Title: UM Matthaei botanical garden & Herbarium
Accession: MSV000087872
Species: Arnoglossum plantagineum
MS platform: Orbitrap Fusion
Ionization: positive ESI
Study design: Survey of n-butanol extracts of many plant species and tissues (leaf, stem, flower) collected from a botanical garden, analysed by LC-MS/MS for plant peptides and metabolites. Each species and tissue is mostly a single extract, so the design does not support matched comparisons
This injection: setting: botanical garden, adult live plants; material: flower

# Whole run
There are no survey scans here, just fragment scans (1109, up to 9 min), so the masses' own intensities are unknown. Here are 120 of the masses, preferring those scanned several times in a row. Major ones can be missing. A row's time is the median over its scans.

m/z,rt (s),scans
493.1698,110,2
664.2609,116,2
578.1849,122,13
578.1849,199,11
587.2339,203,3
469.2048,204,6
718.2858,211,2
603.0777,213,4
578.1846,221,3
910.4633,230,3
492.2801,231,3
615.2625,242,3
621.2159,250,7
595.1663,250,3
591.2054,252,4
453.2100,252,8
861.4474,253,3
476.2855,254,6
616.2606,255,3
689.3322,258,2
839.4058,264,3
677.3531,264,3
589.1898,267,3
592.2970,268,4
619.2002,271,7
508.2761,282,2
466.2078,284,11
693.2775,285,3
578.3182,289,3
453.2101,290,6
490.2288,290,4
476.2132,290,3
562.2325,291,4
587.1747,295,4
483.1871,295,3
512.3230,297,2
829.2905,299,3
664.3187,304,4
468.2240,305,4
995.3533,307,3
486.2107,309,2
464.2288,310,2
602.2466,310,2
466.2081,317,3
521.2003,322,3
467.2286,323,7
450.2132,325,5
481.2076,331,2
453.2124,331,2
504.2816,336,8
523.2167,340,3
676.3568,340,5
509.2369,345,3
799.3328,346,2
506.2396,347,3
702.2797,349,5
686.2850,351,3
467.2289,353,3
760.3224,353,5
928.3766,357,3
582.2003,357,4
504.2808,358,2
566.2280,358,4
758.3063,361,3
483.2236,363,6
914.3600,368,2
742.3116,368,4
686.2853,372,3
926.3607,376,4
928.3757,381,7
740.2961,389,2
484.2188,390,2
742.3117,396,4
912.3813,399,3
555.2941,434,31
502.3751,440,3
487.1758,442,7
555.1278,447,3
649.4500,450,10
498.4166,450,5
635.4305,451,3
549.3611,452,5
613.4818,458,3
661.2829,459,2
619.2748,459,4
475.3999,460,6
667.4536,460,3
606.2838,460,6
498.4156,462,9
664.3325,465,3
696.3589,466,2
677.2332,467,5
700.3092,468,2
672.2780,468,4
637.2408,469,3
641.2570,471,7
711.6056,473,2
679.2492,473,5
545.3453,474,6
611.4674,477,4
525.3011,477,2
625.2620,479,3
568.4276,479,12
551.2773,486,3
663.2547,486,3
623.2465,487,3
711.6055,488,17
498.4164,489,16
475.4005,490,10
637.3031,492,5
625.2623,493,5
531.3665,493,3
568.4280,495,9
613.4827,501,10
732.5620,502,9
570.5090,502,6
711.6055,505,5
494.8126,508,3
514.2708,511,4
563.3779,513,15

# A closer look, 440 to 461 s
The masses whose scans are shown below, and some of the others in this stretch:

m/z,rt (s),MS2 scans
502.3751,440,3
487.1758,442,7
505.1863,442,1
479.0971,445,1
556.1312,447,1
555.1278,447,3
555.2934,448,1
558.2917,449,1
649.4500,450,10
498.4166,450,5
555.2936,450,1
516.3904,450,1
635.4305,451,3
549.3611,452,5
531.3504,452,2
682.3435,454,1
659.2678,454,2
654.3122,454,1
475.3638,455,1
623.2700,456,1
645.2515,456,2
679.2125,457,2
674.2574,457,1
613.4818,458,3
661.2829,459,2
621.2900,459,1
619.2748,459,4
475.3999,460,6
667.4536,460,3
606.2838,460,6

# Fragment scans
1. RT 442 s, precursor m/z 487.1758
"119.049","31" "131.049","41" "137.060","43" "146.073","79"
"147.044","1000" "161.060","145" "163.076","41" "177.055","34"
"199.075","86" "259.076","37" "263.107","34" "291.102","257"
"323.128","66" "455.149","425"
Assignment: Ion formula C29H27O7+; adduct and structure open. Estimated probability 0.94.
Assigned peaks: 455.149: C28H23O6+ (loss of CH4O); 323.128: C20H19O4+; 291.102: C19H15O3+; 199.075: C13H11O2+; 163.076: C10H11O2+; 161.060: C10H9O2+; 147.044: C9H7O2+; 137.060: C8H9O2+; 131.049: C9H7O+

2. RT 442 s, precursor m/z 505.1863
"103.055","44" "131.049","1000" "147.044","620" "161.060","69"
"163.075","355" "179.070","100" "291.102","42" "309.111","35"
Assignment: Ion formula probably C29H29O8+. This ion alone may not settle the call. Estimated probability 0.83.
Assigned peaks: 291.102: C19H15O3+; 179.070: C10H11O3+; 163.075: C10H11O2+; 161.060: C10H9O2+; 147.044: C9H7O2+; 131.049: C9H7O+; 103.055: C8H7+

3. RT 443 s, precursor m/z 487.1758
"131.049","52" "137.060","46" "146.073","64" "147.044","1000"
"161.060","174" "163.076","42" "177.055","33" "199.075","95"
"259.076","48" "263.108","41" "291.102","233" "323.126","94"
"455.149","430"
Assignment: Ion formula C29H27O7+; adduct and structure open. Estimated probability 0.94.
Assigned peaks: 455.149: C28H23O6+ (loss of CH4O); 323.126: C20H19O4+; 291.102: C19H15O3+; 263.108: C18H15O2+; 259.076: C18H11O2+; 199.075: C13H11O2+; 163.076: C10H11O2+; 161.060: C10H9O2+; 147.044: C9H7O2+; 137.060: C8H9O2+; 131.049: C9H7O+

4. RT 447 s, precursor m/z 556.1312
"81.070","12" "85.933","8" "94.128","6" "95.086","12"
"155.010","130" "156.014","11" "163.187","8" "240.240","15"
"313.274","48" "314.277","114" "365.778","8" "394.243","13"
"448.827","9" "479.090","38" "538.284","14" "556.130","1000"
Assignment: By mass alone: 95.086 C7H11+, 81.070 C6H9+.

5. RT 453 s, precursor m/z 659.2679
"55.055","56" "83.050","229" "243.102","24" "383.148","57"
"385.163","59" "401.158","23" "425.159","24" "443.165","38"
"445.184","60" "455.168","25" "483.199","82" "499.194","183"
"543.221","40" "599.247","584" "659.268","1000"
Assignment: Ion C32H44NaO13+, likely [M+Na]+ of C32H44O13; structure open. Estimated probability 0.99.
Assigned peaks: 659.268: C32H44NaO13+ (precursor); 599.247: C30H40NaO11+ (loss of C2H4O2); 499.194: C25H32NaO9+; 483.199: C25H32NaO8+; 455.168: C23H28NaO8+; 385.163: C20H26NaO6+; 243.102: C15H15O3+; 83.050: C5H7O+; 55.055: C4H7+

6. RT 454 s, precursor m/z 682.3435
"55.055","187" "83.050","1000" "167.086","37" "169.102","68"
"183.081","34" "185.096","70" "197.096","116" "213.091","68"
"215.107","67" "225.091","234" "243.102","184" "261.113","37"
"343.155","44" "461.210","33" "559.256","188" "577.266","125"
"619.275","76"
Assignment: Ion C34H52NO13+, likely [M+NH4]+ of C34H48O13; structure open. Estimated probability 0.96.
Assigned peaks: 619.275: C32H43O12+; 577.266: C30H41O11+; 343.155: C20H23O5+; 243.102: C15H15O3+; 225.091: C15H13O2+; 215.107: C14H15O2+; 213.091: C14H13O2+; 197.096: C14H13O+; 185.096: C13H13O+; 169.102: C13H13+; 83.050: C5H7O+; 55.055: C4H7+

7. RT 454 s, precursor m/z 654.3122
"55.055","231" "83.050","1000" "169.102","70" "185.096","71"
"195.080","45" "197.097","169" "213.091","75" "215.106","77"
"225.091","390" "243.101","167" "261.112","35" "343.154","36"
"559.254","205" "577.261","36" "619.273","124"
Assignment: Comes out with scan 5, and the two masses fit one molecule, C32H44O13, as [M+Na]+ there and [M+NH4]+ here. So this ion is probably C32H48NO13+.
Assigned peaks: 619.273: C32H43O12+ (loss of H2O + NH3); 559.254: C30H39O10+; 243.101: C15H15O3+; 225.091: C15H13O2+; 215.106: C14H15O2+; 213.091: C14H13O2+; 197.097: C14H13O+; 195.080: C14H11O+; 185.096: C13H13O+; 169.102: C13H13+; 83.050: C5H7O+; 55.055: C4H7+

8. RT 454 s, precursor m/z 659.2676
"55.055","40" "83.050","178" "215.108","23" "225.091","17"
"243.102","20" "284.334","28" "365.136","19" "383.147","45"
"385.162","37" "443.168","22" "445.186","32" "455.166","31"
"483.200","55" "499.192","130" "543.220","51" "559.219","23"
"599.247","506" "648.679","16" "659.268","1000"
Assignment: Ion C32H44NaO13+, likely [M+Na]+ of C32H44O13; structure open. Estimated probability 0.99.
Assigned peaks: 659.268: C32H44NaO13+ (precursor); 599.247: C30H40NaO11+ (loss of C2H4O2); 559.219: C29H35O11+; 543.220: C27H36NaO10+; 455.166: C23H28NaO8+; 445.186: C24H29O8+; 385.162: C20H26NaO6+; 383.147: C20H24NaO6+; 215.108: C14H15O2+; 83.050: C5H7O+; 55.055: C4H7+

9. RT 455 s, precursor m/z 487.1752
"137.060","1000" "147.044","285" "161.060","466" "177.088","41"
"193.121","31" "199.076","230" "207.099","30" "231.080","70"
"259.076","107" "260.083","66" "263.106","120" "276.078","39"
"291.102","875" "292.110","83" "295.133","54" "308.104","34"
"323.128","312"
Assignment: Ion C29H27O7+, likely [M+H]+ of C29H26O7; structure open. Estimated probability 0.87.
Assigned peaks: 323.128: C20H19O4+; 295.133: C19H19O3+; 291.102: C19H15O3+; 263.106: C18H15O2+; 259.076: C18H11O2+; 231.080: C17H11O+; 199.076: C13H11O2+; 161.060: C10H9O2+; 147.044: C9H7O2+; 137.060: C8H9O2+

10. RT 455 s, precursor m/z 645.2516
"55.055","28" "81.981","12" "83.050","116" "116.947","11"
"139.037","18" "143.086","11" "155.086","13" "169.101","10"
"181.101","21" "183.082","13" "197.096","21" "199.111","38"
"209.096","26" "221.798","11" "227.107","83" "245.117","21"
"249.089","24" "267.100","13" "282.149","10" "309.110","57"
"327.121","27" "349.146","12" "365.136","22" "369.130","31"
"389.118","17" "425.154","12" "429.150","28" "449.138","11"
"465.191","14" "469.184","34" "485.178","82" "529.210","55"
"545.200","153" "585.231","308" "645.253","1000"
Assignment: Ion C31H42NaO13+, likely [M+Na]+ of C31H42O13; structure open. Estimated probability 0.96.
Assigned peaks: 645.253: C31H42NaO13+ (precursor); 585.231: C29H38NaO11+ (loss of C2H4O2); 485.178: C24H30NaO9+; 465.191: C25H30NaO7+; 369.130: C19H22NaO6+; 365.136: C20H22NaO5+; 327.121: C17H20NaO5+; 309.110: C17H18NaO4+; 267.100: C15H16NaO3+; 249.089: C15H14NaO2+; 245.117: C15H17O3+; 227.107: C15H15O2+; 209.096: C15H13O+; 199.111: C14H15O+; 197.096: C14H13O+; 181.101: C14H13+; 155.086: C12H11+; 139.037: C5H8NaO3+; 83.050: C5H7O+; 55.055: C4H7+

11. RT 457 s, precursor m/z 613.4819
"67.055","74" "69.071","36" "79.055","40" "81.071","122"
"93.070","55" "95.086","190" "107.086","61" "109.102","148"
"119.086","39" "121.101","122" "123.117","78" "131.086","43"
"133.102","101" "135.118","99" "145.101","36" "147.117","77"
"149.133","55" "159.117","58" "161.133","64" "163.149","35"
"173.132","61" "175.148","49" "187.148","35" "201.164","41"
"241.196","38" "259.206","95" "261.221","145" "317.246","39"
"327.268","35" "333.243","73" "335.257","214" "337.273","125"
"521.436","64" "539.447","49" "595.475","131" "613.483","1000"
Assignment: Ion C39H65O5+, likely [M+H]+ of C39H64O5; structure open. Estimated probability 0.97.
Assigned peaks: 613.483: C39H65O5+ (precursor); 595.475: C39H63O4+ (loss of H2O); 539.447: C36H59O3+ (loss of C3H6O2); 521.436: C36H57O2+ (loss of C3H8O3); 337.273: C21H37O3+; 335.257: C21H35O3+; 333.243: C21H33O3+; 327.268: C23H35O+; 261.221: C18H29O+; 259.206: C18H27O+; 241.196: C18H25+; 201.164: C15H21+; 187.148: C14H19+; 175.148: C13H19+; 173.132: C13H17+; 163.149: C12H19+; 161.133: C12H17+; 159.117: C12H15+; 149.133: C11H17+; 147.117: C11H15+; 145.101: C11H13+; 135.118: C10H15+; 133.102: C10H13+; 131.086: C10H11+; 123.117: C9H15+; 121.101: C9H13+; 119.086: C9H11+; 109.102: C8H13+; 107.086: C8H11+; 95.086: C7H11+; 93.070: C7H9+; 81.071: C6H9+; 79.055: C6H7+; 69.071: C5H9+; 67.055: C5H7+

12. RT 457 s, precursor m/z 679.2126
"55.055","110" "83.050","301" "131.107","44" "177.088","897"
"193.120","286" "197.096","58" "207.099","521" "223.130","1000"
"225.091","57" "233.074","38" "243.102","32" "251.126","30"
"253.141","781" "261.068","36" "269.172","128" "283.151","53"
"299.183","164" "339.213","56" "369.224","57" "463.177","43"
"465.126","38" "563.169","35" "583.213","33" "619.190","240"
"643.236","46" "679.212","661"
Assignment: Losses from the precursor: C2H4O2 to 619.190. By mass alone: 83.050 C5H7O+, 55.055 C4H7+.

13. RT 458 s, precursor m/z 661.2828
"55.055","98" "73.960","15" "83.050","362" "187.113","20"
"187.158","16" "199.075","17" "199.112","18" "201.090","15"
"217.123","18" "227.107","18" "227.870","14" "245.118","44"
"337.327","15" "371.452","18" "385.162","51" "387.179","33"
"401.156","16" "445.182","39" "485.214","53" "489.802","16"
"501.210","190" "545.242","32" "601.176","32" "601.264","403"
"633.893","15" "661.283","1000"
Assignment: Ion C32H46NaO13+, likely [M+Na]+ of C32H46O13; structure open. Estimated probability 0.98.
Assigned peaks: 661.283: C32H46NaO13+ (precursor); 601.264: C30H42NaO11+ (loss of C2H4O2); 485.214: C25H34NaO8+; 445.182: C22H30NaO8+; 385.162: C20H26NaO6+; 245.118: C15H17O3+; 227.107: C15H15O2+; 217.123: C14H17O2+; 199.112: C14H15O+; 199.075: C13H11O2+; 187.113: C13H15O+; 83.050: C5H7O+; 55.055: C4H7+

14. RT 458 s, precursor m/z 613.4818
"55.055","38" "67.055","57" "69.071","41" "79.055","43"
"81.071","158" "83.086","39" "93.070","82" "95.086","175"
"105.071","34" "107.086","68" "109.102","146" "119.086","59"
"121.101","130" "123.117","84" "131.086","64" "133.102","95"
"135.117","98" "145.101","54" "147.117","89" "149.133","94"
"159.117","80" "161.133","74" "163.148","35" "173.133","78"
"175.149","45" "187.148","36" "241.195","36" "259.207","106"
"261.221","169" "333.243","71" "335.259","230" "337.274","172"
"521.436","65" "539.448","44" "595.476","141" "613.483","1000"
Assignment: Ion C39H65O5+, likely [M+H]+ of C39H64O5; structure open. Estimated probability 0.97. Likely class: Glycerolipids.
Assigned peaks: 613.483: C39H65O5+ (precursor); 539.448: C36H59O3+ (loss of C3H6O2); 521.436: C36H57O2+ (loss of C3H8O3); 337.274: C21H37O3+; 335.259: C21H35O3+; 333.243: C21H33O3+; 261.221: C18H29O+; 259.207: C18H27O+; 241.195: C18H25+; 187.148: C14H19+; 175.149: C13H19+; 173.133: C13H17+; 163.148: C12H19+; 161.133: C12H17+; 159.117: C12H15+; 149.133: C11H17+; 147.117: C11H15+; 145.101: C11H13+; 135.117: C10H15+; 133.102: C10H13+; 131.086: C10H11+; 123.117: C9H15+; 121.101: C9H13+; 119.086: C9H11+; 109.102: C8H13+; 107.086: C8H11+; 105.071: C8H9+; 95.086: C7H11+; 93.070: C7H9+; 83.086: C6H11+; 81.071: C6H9+; 79.055: C6H7+; 69.071: C5H9+; 67.055: C5H7+; 55.055: C4H7+

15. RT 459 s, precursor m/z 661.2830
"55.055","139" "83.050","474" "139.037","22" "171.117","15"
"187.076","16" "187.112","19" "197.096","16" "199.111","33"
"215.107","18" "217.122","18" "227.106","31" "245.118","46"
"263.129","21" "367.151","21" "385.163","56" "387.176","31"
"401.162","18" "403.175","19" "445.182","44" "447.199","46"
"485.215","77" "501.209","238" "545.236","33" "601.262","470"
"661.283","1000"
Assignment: Ion C32H46NaO13+, likely [M+Na]+ of C32H46O13; structure open. Estimated probability 0.98.
Assigned peaks: 661.283: C32H46NaO13+ (precursor); 601.262: C30H42NaO11+ (loss of C2H4O2); 501.209: C25H34NaO9+; 485.215: C25H34NaO8+; 447.199: C22H32NaO8+; 445.182: C22H30NaO8+; 387.176: C20H28NaO6+; 385.163: C20H26NaO6+; 367.151: C20H24NaO5+; 263.129: C15H19O4+; 245.118: C15H17O3+; 227.106: C15H15O2+; 199.111: C14H15O+; 139.037: C5H8NaO3+; 83.050: C5H7O+; 55.055: C4H7+

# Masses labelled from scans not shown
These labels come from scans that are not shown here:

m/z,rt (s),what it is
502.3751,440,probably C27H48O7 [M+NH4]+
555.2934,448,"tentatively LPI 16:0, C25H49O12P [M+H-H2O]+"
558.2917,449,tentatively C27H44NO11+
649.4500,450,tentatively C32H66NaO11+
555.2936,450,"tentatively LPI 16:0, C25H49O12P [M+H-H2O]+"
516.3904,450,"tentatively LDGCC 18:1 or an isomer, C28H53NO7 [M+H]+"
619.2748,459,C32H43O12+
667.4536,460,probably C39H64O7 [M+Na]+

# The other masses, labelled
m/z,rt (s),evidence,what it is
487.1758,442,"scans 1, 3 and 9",probably C29H26O7 [M+H]+
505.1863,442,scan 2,tentatively C29H29O8+
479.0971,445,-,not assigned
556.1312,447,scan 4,not assigned
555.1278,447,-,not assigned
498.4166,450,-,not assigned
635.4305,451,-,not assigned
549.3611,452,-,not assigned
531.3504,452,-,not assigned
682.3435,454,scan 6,probably C34H48O13 [M+NH4]+
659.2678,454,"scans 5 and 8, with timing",probably [M+Na]+ of the molecule that gives 654.3122 (C32H44O13)
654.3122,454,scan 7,probably C32H44O13 [M+NH4]+
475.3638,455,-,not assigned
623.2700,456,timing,probably [M+H]+ of the molecule that gives 645.2515 (C31H42O13)
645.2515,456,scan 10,probably C31H42O13 [M+Na]+
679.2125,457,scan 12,not assigned
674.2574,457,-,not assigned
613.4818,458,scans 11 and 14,probably C39H64O5 [M+H]+
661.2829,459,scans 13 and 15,probably C32H46O13 [M+Na]+
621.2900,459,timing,probably [M+H-H2O]+ of the molecule that gives 661.2829 (C32H46O13)
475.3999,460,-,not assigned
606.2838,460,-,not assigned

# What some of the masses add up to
- At 454 s, 2 masses probably come from one molecule, C32H44O13: 654.3122 [M+NH4]+ and 659.2678 [M+Na]+.
- At 456 s, 2 masses probably come from one molecule, C31H42O13: 645.2515 [M+Na]+ and 623.2700 [M+H]+.
- At 459 s, 2 masses probably come from one molecule, C32H46O13: 661.2829 [M+Na]+ and 621.2900 [M+H-H2O]+.